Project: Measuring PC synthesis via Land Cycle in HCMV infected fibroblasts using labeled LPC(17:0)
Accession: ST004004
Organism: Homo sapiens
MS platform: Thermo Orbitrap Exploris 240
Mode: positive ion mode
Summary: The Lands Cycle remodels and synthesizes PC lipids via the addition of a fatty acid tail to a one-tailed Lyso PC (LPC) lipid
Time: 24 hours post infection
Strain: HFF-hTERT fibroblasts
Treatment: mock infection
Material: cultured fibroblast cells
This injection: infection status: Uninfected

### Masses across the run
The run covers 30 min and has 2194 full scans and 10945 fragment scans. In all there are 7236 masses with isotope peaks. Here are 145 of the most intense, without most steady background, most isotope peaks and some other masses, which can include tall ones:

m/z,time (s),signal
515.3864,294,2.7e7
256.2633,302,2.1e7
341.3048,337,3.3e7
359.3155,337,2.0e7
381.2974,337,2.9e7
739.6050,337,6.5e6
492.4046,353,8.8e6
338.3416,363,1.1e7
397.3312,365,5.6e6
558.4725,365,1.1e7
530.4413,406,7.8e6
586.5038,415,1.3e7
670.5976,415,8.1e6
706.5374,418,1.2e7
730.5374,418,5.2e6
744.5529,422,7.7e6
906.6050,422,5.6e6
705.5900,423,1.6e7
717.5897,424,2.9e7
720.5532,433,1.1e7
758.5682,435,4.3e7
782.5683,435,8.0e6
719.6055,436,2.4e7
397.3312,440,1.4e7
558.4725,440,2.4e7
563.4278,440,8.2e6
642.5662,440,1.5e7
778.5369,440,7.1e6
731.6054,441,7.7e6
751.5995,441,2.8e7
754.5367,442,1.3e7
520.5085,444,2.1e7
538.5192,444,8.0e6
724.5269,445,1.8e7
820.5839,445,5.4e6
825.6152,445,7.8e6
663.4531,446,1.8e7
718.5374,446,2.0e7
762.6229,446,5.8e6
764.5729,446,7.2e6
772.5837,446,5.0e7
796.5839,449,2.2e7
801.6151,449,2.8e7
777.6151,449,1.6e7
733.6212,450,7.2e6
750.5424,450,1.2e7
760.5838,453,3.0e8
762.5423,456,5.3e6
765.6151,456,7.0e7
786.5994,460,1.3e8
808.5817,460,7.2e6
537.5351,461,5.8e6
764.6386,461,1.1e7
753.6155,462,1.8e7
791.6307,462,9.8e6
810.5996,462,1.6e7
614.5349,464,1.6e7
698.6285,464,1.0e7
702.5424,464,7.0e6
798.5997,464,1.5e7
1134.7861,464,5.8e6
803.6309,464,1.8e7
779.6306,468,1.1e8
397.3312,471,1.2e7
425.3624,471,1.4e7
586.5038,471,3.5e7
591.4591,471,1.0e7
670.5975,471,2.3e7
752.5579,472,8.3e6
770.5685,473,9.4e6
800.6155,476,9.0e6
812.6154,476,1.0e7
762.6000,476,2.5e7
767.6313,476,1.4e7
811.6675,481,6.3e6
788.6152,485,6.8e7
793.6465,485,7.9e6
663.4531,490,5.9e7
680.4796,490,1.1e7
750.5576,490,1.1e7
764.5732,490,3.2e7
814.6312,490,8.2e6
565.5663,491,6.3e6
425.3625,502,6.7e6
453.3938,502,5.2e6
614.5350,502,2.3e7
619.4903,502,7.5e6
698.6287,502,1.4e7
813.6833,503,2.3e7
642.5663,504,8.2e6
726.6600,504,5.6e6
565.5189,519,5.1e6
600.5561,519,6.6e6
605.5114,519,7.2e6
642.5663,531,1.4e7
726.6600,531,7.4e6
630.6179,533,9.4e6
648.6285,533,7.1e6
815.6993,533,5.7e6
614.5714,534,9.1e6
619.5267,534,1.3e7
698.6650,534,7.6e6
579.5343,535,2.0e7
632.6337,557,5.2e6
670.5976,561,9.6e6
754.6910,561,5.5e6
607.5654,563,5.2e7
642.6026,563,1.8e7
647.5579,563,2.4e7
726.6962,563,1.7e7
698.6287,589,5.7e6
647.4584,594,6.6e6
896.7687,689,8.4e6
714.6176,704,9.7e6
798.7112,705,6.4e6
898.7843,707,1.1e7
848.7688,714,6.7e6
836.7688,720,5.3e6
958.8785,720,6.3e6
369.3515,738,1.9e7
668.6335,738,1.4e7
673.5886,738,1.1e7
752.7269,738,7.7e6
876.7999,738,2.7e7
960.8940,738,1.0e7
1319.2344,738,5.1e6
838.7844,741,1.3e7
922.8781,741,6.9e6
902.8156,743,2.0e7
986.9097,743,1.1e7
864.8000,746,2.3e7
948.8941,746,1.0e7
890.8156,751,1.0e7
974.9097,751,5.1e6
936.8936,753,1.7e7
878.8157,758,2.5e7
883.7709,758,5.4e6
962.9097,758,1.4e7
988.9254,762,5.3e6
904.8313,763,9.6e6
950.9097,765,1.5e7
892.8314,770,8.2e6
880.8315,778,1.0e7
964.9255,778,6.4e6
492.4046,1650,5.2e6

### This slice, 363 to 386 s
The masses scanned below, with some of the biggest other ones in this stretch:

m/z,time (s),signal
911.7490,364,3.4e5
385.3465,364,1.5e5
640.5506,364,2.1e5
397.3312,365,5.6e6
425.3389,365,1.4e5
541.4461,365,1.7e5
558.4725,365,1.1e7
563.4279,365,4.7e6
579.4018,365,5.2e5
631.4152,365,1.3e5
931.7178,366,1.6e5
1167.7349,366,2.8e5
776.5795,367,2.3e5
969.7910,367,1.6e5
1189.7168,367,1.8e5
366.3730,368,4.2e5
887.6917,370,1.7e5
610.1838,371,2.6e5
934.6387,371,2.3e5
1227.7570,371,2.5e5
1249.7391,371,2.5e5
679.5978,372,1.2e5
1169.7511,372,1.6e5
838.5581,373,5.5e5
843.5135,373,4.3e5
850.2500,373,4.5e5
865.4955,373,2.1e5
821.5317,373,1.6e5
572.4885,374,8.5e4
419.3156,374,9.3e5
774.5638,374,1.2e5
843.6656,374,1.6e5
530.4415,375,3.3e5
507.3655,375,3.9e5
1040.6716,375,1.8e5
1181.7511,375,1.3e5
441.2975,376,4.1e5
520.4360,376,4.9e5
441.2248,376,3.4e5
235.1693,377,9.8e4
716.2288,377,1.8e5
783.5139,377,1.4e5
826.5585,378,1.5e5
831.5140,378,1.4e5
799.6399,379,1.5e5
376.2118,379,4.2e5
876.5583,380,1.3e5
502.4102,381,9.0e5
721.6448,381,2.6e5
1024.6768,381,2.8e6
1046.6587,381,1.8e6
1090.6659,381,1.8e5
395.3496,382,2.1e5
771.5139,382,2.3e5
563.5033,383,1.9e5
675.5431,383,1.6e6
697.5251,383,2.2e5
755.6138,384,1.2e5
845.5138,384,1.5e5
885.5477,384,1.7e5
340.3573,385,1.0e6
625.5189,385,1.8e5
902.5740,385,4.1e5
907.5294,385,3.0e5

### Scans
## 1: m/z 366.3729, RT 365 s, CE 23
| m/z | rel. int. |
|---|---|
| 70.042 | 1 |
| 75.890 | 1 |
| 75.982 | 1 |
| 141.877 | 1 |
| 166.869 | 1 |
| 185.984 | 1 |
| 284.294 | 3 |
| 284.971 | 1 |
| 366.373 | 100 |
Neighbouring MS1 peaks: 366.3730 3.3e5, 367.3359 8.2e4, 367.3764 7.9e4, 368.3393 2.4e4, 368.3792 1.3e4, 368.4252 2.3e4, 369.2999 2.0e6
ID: Best ion formula, uncertain: C24H48NO+. (p = 0.73).
Assigned peaks: 284.294: C18H38NO+ | 366.373: precursor
Possible structures for C24H47NO [M+H]+ (probability): N-cyclohexyloctadecanamide, CCCCCCCCCCCCCCCCCC(=O)NC1CCCCC1, p=17% | other, p=83%

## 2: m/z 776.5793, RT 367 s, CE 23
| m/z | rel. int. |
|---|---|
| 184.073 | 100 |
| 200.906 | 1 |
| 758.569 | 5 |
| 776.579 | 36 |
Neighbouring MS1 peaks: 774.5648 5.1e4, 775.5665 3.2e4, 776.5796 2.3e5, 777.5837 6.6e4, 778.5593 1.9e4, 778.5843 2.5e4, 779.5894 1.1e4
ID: Probably PC O-34:2;O2, C42H82NO9P, as [M+H]+. (p = 0.74).
Assigned peaks: 184.073: C5H15NO4P+ | 758.569: C42H81NO8P+ | 776.579: precursor

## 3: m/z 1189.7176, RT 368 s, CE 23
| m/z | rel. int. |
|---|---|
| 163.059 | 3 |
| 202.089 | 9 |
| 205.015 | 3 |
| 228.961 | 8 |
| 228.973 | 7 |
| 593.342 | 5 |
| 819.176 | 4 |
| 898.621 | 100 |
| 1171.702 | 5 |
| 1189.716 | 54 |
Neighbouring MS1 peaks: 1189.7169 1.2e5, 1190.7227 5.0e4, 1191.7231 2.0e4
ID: Ion C58H106N2NaO21+, likely [M+Na]+ of C58H106N2O21; structure open. (p = 0.81). Likely class: Sphingolipids. This scan alone may not settle the call.
Assigned peaks: 898.621: C47H89NNaO13+ | 1189.716: precursor
Possible structures for C58H106N2O21 [M+Na]+ (probability): GM3 d18:1/17:0, CCCCCCCCCCCCCC=CC(O)C(COC1OC(CO)C(OC2OC(CO)C(O)C(OC3(C(=O)O)CC(O)C(NC(C)=O)C(C(O)C(O)CO)O3)C2O)C(O)C1O)NC(=O)CCCCCCCCCCCCCCCC, p=12% | GM3 d20:1/15:0, CCCCCCCCCCCCCCCC=CC(O)C(COC1OC(CO)C(OC2OC(CO)C(O)C(OC3(C(=O)O)CC(O)C(NC(C)=O)C(C(O)C(O)CO)O3)C2O)C(O)C1O)NC(=O)CCCCCCCCCCCCCC, p=4% | CCCCCCCCCCCCC=CC(O)C(COC1OC(CO)C(OC2OC(CO)C(O)C(OC3(C(=O)O)CC(O)C(NC(C)=O)C(C(O)C(O)CO)O3)C2O)C(O)C1O)NC(=O)CCCCCCCCCCCCCCCCC, p=3% | CCCCCCCCCCCCCCCCCC=CC(O)C(COC1OC(CO)C(OC2OC(CO)C(O)C(OC3(C(=O)O)CC(O)C(NC(C)=O)C(C(O)C(O)CO)O3)C2O)C(O)C1O)NC(=O)CCCCCCCCCCCC, p=3% | CCCCCCCCCCCCCCCCC=CC(O)C(COC1OC(CO)C(OC2OC(CO)C(O)C(OC3(C(=O)O)CC(O)C(NC(C)=O)C(C(O)C(O)CO)O3)C2O)C(O)C1O)NC(=O)CCCCCCCCCCCCC, p=3% | other, p=75%

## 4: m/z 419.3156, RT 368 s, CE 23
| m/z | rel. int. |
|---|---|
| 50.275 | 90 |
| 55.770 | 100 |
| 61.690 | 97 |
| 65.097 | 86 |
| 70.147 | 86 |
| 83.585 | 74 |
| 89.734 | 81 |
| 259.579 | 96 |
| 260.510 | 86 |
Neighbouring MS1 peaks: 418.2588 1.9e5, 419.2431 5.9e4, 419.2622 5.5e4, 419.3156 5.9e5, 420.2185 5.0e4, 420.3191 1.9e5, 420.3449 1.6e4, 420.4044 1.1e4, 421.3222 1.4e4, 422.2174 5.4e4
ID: Ion formula C26H43O4+; adduct and structure open. This scan alone may not settle the call. Much of the strong signal is not assigned to this ion.

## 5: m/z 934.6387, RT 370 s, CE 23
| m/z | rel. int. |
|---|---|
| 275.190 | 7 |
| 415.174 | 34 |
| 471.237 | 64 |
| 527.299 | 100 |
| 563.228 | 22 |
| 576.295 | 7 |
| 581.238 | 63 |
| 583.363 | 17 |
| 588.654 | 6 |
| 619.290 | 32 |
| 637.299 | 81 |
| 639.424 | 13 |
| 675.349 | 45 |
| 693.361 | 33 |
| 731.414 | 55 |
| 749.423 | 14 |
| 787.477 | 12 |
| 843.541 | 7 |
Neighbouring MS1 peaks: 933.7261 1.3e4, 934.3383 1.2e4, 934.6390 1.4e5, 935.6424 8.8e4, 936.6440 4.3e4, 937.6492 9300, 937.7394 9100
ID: [M+NH4]+ of C56H84O10; a weak lead is CC(C)(C)c1cc(CCC(=O)OCC(CO)(COC(=O)CCc2cc(C(C)(C)C)c(O)c(C(C)(C)C)c2)COC(=O)CCc2cc(C(C)(C)C)c(O)c(C(C)(C)C)c2)cc(C(C)(C)C)c1O or something close to it. (p = 0.51).
Assigned peaks: 415.174: C23H27O7+ | 471.237: C27H35O7+ | 527.299: C31H43O7+ | 576.295: C34H42NO7+ | 581.238: C32H37O10+ | 583.363: C35H51O7+ | 637.299: C36H45O10+ | 639.424: C39H59O7+
Possible structures for C56H84O10 [M+NH4]+ (probability): CC(C)(C)c1cc(CCC(=O)OCC(CO)(COC(=O)CCc2cc(C(C)(C)C)c(O)c(C(C)(C)C)c2)COC(=O)CCc2cc(C(C)(C)C)c(O)c(C(C)(C)C)c2)cc(C(C)(C)C)c1O, p=45% | other, p=55%

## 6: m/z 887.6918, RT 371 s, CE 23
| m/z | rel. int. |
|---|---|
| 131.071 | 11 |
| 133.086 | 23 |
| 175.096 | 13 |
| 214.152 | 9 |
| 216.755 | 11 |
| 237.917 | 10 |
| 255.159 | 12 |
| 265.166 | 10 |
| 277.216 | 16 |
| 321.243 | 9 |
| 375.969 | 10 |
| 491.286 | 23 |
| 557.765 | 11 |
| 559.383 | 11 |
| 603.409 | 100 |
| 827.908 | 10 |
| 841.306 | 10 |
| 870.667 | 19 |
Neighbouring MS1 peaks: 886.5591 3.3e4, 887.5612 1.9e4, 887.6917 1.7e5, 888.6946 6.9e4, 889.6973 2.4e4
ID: Precursor loses NH3 to 870.667. No confident formula. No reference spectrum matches.

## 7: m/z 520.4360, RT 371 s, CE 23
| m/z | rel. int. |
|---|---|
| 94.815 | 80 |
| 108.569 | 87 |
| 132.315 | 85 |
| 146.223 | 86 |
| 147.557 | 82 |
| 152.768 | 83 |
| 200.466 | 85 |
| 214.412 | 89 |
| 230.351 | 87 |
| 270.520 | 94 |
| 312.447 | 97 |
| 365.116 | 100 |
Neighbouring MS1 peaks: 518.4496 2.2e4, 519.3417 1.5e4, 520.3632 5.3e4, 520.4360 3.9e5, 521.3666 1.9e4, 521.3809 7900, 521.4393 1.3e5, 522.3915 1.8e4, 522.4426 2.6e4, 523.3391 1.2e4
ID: Best ion formula, uncertain: C32H58NO4+. This scan alone may not settle the call. Much of the strong signal is not assigned to this ion.

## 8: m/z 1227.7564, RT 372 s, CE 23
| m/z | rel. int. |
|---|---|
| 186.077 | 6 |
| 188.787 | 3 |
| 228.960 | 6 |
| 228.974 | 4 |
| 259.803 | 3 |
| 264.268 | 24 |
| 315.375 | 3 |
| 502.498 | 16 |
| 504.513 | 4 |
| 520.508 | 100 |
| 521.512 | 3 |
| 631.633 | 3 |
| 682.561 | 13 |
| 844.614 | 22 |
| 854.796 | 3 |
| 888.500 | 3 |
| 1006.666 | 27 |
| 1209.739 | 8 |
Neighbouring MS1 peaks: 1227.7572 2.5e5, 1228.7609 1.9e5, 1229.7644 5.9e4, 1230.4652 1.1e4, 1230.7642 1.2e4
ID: Ion formula C60H111N2O23+; adduct and structure open. Much of the strong signal is not assigned to this ion.

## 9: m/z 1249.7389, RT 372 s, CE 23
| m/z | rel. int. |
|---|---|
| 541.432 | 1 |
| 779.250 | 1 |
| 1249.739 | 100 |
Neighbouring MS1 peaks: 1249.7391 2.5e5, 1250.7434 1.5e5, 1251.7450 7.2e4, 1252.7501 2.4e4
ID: Best ion formula, uncertain: C60H110N2NaO23+. This scan alone may not settle the call.

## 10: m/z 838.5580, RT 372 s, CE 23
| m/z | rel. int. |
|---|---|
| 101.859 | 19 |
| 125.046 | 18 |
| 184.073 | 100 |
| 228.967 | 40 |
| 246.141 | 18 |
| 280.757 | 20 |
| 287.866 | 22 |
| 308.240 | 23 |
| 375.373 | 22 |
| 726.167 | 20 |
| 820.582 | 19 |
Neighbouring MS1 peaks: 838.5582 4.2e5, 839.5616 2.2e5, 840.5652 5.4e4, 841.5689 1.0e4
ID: Ion C46H81NO10P+, likely [M+H]+ of C46H80NO10P; structure open.

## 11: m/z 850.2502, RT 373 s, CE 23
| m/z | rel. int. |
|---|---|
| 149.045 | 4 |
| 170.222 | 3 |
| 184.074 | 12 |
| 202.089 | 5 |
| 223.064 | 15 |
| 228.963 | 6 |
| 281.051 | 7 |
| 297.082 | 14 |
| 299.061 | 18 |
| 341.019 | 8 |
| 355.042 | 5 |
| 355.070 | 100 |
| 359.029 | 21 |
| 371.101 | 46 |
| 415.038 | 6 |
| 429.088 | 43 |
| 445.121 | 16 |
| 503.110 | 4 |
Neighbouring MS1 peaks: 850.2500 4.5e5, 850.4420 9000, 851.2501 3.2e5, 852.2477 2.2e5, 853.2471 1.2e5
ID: Reads as siloxane background ion. (p = 0.95)

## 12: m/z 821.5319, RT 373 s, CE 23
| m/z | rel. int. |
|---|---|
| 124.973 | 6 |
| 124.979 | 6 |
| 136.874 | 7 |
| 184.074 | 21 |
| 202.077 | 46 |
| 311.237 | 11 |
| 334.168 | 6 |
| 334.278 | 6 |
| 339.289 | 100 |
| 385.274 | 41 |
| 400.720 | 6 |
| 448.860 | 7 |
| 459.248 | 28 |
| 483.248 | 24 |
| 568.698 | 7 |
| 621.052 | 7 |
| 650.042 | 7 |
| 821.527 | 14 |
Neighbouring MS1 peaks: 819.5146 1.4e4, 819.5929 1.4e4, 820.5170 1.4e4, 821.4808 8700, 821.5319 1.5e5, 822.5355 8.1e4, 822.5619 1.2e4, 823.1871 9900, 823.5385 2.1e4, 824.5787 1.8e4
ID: Ion C46H78O10P+, likely [M+H]+ of C46H77O10P; structure open. (p = 0.76). Likely class: Glycerophospholipids.
Assigned peaks: 202.077: C16H10+• | 311.237: C22H31O+ | 339.289: C21H39O3+ | 385.274: C25H37O3+ | 821.527: precursor

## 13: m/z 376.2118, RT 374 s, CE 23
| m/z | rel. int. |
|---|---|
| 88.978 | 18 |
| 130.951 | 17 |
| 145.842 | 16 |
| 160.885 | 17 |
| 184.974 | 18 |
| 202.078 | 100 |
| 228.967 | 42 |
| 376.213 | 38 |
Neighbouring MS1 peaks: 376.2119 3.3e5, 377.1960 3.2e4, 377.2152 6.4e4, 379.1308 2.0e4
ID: Best ion formula, uncertain: C21H30NO5+. Another ion of the same compound would help confirm this.

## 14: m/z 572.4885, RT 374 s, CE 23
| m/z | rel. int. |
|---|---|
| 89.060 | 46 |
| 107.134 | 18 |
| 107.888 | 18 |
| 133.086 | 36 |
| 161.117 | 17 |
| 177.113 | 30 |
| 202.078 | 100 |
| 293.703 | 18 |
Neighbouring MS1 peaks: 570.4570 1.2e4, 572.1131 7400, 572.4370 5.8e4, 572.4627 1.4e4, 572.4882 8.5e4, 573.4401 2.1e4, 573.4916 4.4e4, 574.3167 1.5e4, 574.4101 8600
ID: Best ion formula, uncertain: C33H66NO6+. This scan alone may not settle the call.

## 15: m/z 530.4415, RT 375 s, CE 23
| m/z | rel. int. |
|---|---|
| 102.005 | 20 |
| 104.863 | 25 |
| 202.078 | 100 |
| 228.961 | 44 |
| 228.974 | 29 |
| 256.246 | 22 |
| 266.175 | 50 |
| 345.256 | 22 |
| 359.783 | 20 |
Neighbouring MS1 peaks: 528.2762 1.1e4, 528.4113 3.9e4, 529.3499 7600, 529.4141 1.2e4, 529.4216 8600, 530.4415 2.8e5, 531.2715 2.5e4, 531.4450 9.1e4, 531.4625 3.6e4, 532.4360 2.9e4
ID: Ion formula C30H60NO6+; adduct and structure open. This scan alone may not settle the call. Much of the strong signal is not assigned to this ion.

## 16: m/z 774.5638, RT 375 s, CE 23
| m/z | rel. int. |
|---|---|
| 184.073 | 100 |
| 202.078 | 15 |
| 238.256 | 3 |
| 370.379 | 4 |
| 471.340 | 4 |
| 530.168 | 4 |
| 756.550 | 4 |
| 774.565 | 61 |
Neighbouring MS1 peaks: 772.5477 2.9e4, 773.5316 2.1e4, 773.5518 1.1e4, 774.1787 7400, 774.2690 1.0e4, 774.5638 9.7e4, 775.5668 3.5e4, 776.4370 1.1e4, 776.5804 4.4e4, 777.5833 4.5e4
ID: Probably PC 34:2;O, C42H80NO9P, as [M+H]+. (p = 0.82).
Assigned peaks: 184.073: C5H15NO4P+ | 774.565: precursor

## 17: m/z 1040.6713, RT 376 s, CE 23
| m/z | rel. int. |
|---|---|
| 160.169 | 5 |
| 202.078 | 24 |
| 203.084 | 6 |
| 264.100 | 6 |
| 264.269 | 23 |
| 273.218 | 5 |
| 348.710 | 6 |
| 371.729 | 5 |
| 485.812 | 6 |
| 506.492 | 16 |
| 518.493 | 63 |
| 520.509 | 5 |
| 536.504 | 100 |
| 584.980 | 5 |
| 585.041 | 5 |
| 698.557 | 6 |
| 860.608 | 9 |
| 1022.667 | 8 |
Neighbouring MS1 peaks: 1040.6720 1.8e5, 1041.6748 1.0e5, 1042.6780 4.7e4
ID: Ion C52H98NO19+, likely [M+H]+ of C52H97NO19; structure open. (p = 0.86).
Assigned peaks: 160.169: C9H22NO+ | 202.078: C16H10+• | 264.269: C18H34N+ | 506.492: C33H64NO2+ | 518.493: C34H64NO2+ | 698.557: C40H76NO8+ | 860.608: C46H86NO13+

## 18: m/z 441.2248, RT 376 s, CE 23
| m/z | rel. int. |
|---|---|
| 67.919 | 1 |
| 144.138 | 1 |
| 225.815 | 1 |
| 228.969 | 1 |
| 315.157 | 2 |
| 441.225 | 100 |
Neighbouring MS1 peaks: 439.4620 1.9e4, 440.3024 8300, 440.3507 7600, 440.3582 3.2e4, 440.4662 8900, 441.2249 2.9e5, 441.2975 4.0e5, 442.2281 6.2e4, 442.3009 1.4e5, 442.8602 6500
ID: Best ion formula, uncertain: C24H34NaO6+. This scan alone may not settle the call. The spectrum may be mixed.

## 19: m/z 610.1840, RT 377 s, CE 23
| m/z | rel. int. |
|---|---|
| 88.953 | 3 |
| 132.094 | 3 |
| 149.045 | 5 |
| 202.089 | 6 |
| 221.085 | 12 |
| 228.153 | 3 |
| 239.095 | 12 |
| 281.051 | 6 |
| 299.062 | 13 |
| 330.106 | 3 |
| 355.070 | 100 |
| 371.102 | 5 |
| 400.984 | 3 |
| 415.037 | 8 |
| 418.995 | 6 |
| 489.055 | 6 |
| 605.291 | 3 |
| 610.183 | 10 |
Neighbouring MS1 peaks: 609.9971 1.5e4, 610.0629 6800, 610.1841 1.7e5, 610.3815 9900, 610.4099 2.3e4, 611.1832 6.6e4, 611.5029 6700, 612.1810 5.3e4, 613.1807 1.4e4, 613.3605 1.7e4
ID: Reads as siloxane background ion. (p = 0.95)

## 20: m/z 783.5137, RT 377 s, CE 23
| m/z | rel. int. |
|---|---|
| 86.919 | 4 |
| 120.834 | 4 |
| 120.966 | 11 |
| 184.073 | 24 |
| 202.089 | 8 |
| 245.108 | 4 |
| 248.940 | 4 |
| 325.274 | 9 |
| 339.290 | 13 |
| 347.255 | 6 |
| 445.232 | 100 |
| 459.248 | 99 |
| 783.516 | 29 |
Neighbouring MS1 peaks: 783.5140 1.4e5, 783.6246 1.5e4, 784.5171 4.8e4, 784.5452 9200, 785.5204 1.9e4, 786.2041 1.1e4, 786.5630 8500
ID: Best ion formula, uncertain: C41H77NaO10P+.
Assigned peaks: 325.274: C20H37O3+ | 347.255: C20H36NaO3+ | 445.232: C20H39NaO7P+ | 459.248: C21H41NaO7P+ | 783.516: precursor

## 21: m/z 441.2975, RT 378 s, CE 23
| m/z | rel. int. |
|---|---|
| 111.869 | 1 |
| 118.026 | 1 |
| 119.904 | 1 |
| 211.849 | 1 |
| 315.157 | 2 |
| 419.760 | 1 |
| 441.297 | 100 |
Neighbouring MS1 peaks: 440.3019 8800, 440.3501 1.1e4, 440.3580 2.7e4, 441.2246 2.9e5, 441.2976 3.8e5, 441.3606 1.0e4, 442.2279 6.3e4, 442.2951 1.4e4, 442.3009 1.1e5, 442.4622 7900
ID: Ion formula C26H42NaO4+; adduct and structure open. Another ion of the same compound would help confirm this.

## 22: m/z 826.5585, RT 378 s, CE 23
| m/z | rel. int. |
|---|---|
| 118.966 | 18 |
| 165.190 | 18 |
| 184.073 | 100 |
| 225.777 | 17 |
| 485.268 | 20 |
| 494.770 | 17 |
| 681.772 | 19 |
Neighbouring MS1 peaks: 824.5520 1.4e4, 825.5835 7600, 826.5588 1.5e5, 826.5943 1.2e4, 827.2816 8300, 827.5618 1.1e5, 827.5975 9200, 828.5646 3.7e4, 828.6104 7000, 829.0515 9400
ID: Best ion formula, uncertain: C45H81NO10P+.

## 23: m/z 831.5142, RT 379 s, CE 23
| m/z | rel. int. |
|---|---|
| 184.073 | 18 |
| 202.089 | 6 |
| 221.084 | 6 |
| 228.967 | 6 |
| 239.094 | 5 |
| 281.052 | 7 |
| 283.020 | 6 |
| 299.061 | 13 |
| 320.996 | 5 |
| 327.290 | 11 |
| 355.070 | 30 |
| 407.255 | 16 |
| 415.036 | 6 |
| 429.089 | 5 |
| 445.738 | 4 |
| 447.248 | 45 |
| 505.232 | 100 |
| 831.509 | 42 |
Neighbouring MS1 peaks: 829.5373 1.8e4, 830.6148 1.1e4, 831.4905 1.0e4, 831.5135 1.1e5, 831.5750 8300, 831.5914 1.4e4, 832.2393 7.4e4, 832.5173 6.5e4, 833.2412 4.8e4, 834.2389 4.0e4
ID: Best ion formula, uncertain: C45H77NaO10P+. (p = 0.51).
Assigned peaks: 447.248: C20H41NaO7P+ | 505.232: C25H39NaO7P+ | 831.509: precursor

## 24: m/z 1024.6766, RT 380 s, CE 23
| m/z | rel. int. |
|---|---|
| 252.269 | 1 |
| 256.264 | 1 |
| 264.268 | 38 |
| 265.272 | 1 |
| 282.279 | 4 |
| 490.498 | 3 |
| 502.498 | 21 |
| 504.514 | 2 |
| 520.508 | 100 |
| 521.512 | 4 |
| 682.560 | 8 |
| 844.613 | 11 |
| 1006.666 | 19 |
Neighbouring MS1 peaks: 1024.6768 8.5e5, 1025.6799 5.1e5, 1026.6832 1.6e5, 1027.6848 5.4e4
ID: Ion formula C52H98NO18+; adduct and structure open. Much of the strong signal is not assigned to this ion.

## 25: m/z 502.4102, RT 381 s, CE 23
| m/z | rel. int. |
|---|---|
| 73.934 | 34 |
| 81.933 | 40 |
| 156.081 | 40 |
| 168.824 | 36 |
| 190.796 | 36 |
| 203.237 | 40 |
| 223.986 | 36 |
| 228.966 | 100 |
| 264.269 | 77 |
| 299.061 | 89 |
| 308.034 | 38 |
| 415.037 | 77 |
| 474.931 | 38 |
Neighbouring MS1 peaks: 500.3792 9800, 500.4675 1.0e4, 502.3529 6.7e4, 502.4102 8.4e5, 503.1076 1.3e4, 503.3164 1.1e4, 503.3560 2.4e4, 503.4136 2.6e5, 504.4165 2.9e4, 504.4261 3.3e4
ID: Ion formula C28H56NO6+; adduct and structure open. This scan alone may not settle the call. Much of the strong signal is not assigned to this ion.

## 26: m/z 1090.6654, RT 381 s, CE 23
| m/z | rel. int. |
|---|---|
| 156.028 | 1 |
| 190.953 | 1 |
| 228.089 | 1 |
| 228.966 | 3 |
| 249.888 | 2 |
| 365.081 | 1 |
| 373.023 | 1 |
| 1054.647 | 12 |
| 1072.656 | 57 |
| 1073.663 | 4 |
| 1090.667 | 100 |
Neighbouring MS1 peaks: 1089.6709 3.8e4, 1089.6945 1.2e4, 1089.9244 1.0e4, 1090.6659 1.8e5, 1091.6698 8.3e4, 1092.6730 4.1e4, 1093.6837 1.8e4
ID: Ion C60H92N5O13+, likely [M+H]+ of C60H91N5O13; structure open. This scan alone may not settle the call. (p = 0.71).
Assigned peaks: 1054.647: C60H88N5O11+ | 1072.656: C60H90N5O12+ | 1090.667: precursor
Possible structures for C60H91N5O13 [M+H]+ (probability): Sanglifehrin A, CCC1CC(C)C2(NC1=O)OC(CC(O)C(C)CCC=CC=C(C)C1CC=CC=CC(O)C(C)C(O)C(CCC(C)=O)C(=O)NC(C(C)C)C(=O)NC(Cc3cccc(O)c3)C(=O)N3CCCC(N3)C(=O)O1)C(C)C(O)C2C, p=17% | CCC1CC(C)C2(NC1=O)OC(CC(O)C(C)CCC=CC=C(C)C1CC=CC(O)CC(O)C(C)C(O)C(CCC(C)=O)C(=O)NC(C(C)C)C(=O)NC(Cc3cccc(O)c3)C(=O)N3CCCC(N3)C(=O)O1)C(C)C=C2C, p=8% | CCC1CC(C)C2(NC1=O)OC(CC(O)C(C)CCC=CC(O)C(C)C1CC=CC=CC(O)C(C)C(O)C(CCC(C)=O)C(=O)NC(C(C)C)C(=O)NC(Cc3cccc(O)c3)C(=O)N3CCCC(N3)C(=O)O1)C(C)C=C2C, p=6% | CCC1CC(C)C2(NC1=O)OC(CC(O)C(C)CCC(O)CC=C(C)C1CC=CC=CC(O)C(C)C(O)C(CCC(C)=O)C(=O)NC(C(C)C)C(=O)NC(Cc3cccc(O)c3)C(=O)N3CCCC(N3)C(=O)O1)C(C)C=C2C, p=5% | CCC1CC(C)C2(NC1=O)OC(CC(O)C(C)CCC=CC=C(C)C1CC=CC=CC(O)C(C)C(O)C(CCC(C)=O)C(=O)NC(C(C)C)C(=O)NC(c3ccc(C)c(O)c3)C(=O)N3CCCC(N3)C(=O)O1)C(C)C(O)C2C, p=5% | other, p=59%

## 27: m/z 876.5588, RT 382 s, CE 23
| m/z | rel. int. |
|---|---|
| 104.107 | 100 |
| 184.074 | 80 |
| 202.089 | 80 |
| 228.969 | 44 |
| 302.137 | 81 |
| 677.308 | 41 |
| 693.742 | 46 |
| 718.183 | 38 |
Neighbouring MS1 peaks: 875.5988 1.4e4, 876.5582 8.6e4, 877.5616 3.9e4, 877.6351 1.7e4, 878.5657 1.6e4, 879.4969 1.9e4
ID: Best ion formula, uncertain: C45H83NO13P+. This scan alone may not settle the call. (p = 0.72).
Assigned peaks: 184.074: C5H15NO4P+ | 302.137: C10H25NO7P+

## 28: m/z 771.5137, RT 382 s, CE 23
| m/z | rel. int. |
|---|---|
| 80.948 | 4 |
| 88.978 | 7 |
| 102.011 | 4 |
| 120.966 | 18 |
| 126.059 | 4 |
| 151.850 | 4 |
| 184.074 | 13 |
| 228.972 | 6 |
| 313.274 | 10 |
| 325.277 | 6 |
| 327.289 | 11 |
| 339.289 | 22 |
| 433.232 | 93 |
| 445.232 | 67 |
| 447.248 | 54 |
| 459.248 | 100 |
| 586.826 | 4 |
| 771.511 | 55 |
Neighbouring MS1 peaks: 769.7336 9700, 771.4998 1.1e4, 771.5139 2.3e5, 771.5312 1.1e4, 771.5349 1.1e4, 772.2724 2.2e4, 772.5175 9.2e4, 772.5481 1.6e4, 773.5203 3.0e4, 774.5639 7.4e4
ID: Best ion formula, uncertain: C40H77NaO10P+.
Assigned peaks: 228.972: C2H7NaO9P+ | 313.274: C19H37O3+ | 327.289: C20H39O3+ | 339.289: C21H39O3+ | 433.232: C19H39NaO7P+ | 445.232: C20H39NaO7P+ | 447.248: C20H41NaO7P+ | 459.248: C21H41NaO7P+ | 771.511: precursor

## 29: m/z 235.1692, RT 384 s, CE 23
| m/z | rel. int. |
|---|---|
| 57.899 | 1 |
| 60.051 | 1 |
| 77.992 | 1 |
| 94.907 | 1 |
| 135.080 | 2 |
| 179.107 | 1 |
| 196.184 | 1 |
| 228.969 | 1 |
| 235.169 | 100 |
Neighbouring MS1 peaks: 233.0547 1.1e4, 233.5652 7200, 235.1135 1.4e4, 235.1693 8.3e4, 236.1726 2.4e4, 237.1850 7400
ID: Best ion formula, uncertain: C15H23O2+.

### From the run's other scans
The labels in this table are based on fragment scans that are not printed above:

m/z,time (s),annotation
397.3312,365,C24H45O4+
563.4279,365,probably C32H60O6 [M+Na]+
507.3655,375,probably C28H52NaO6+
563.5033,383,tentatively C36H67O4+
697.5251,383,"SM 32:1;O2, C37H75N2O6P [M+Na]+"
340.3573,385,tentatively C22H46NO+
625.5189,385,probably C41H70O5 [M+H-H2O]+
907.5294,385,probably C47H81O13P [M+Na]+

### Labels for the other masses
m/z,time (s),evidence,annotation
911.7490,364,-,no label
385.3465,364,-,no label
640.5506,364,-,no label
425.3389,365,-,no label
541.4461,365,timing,probably [M+H]+ of the molecule that gives 563.4279 (C32H60O6)
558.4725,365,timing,probably [M+NH4]+ of the molecule that gives 563.4279 (C32H60O6)
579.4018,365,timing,probably [M+K]+ of the molecule that gives 563.4279 (C32H60O6)
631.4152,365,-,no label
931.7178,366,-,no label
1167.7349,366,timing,probably [M+H]+ of the molecule that gives 1189.7168 (C58H106N2O21)
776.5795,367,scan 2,"likely PC O-34:2;O2, C42H82NO9P [M+H]+"
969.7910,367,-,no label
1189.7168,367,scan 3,probably C58H106N2O21 [M+Na]+
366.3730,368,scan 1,tentatively C24H48NO+
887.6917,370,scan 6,no label
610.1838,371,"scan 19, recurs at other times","probably a siloxane background ion (perhaps background, or a peak's tail)"
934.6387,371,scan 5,"tentatively CC(C)(C)c1cc(CCC(=O)OCC(CO)(COC(=O)CCc2cc(C(C)(C)C)c(O)c(C(C)(C)C)c2)COC(=O)CCc2cc(C(C)(C)C)c(O)c(C(C)(C)C)c2)cc(C(C)(C)C)c1O or an isomer, C56H84O10 [M+NH4]+, usually a lab contaminant"
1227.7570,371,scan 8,probably C60H111N2O23+ (the spectrum may be mixed)
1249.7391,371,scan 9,tentatively C60H110N2NaO23+
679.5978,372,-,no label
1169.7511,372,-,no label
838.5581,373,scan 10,probably C46H80NO10P [M+H]+
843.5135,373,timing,probably [M+Na]+ of the molecule that gives 821.5317 (C46H77O10P)
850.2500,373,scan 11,probably a siloxane background ion
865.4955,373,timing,probably [M+2Na-H]+ of the molecule that gives 821.5317 (C46H77O10P)
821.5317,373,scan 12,probably C46H77O10P [M+H]+
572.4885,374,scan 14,tentatively C33H66NO6+
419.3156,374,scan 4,probably C26H43O4+ (the spectrum may be mixed)
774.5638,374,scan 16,"likely PC 34:2;O, C42H80NO9P [M+H]+"
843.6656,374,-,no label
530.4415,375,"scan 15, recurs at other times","probably C30H60NO6+ (the spectrum may be mixed) (perhaps background, or a peak's tail)"
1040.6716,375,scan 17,probably C52H97NO19 [M+H]+
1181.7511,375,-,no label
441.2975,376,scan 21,probably C26H42NaO4+
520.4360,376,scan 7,tentatively C32H58NO4+ (the spectrum may be mixed)
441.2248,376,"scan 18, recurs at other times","tentatively C24H34NaO6+ (the spectrum may be mixed) (perhaps background, or a peak's tail)"
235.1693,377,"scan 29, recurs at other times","tentatively C15H23O2+ (perhaps background, or a peak's tail)"
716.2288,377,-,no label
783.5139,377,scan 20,tentatively C41H77NaO10P+
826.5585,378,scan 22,tentatively C45H81NO10P+
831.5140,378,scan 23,tentatively C45H77NaO10P+
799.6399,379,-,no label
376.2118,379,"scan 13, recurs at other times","tentatively C21H30NO5+ (perhaps background, or a peak's tail)"
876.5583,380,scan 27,tentatively C45H83NO13P+
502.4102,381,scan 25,probably C28H56NO6+ (the spectrum may be mixed)
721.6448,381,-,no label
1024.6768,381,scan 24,probably C52H98NO18+ (the spectrum may be mixed)
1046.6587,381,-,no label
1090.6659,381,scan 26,probably C60H91N5O13 [M+H]+
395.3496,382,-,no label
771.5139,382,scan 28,tentatively C40H77NaO10P+
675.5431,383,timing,probably [M+H]+ of the molecule that gives 697.5251 (SM 32:1;O2)
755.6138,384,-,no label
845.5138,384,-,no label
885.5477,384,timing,probably [M+H]+ of the molecule that gives 907.5294 (C47H81O13P)
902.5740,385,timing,probably [M+NH4]+ of the molecule that gives 907.5294 (C47H81O13P)

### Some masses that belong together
- At 365 s, 4 masses probably come from one molecule, C32H60O6: 563.4279 [M+Na]+, 541.4461 [M+H]+, 558.4725 [M+NH4]+ and 579.4018 [M+K]+.
- At 367 s, 2 masses probably come from one molecule, C58H106N2O21: 1189.7168 [M+Na]+ and 1167.7349 [M+H]+.
- At 373 s, 3 masses probably come from one molecule, C46H77O10P: 821.5317 [M+H]+, 843.5135 [M+Na]+ and 865.4955 [M+2Na-H]+.
- At 383 s, 2 masses probably come from one molecule, SM 32:1;O2 (C37H75N2O6P): 697.5251 [M+Na]+ and 675.5431 [M+H]+.
- At 385 s, 3 masses probably come from one molecule, C47H81O13P: 907.5294 [M+Na]+, 885.5477 [M+H]+ and 902.5740 [M+NH4]+.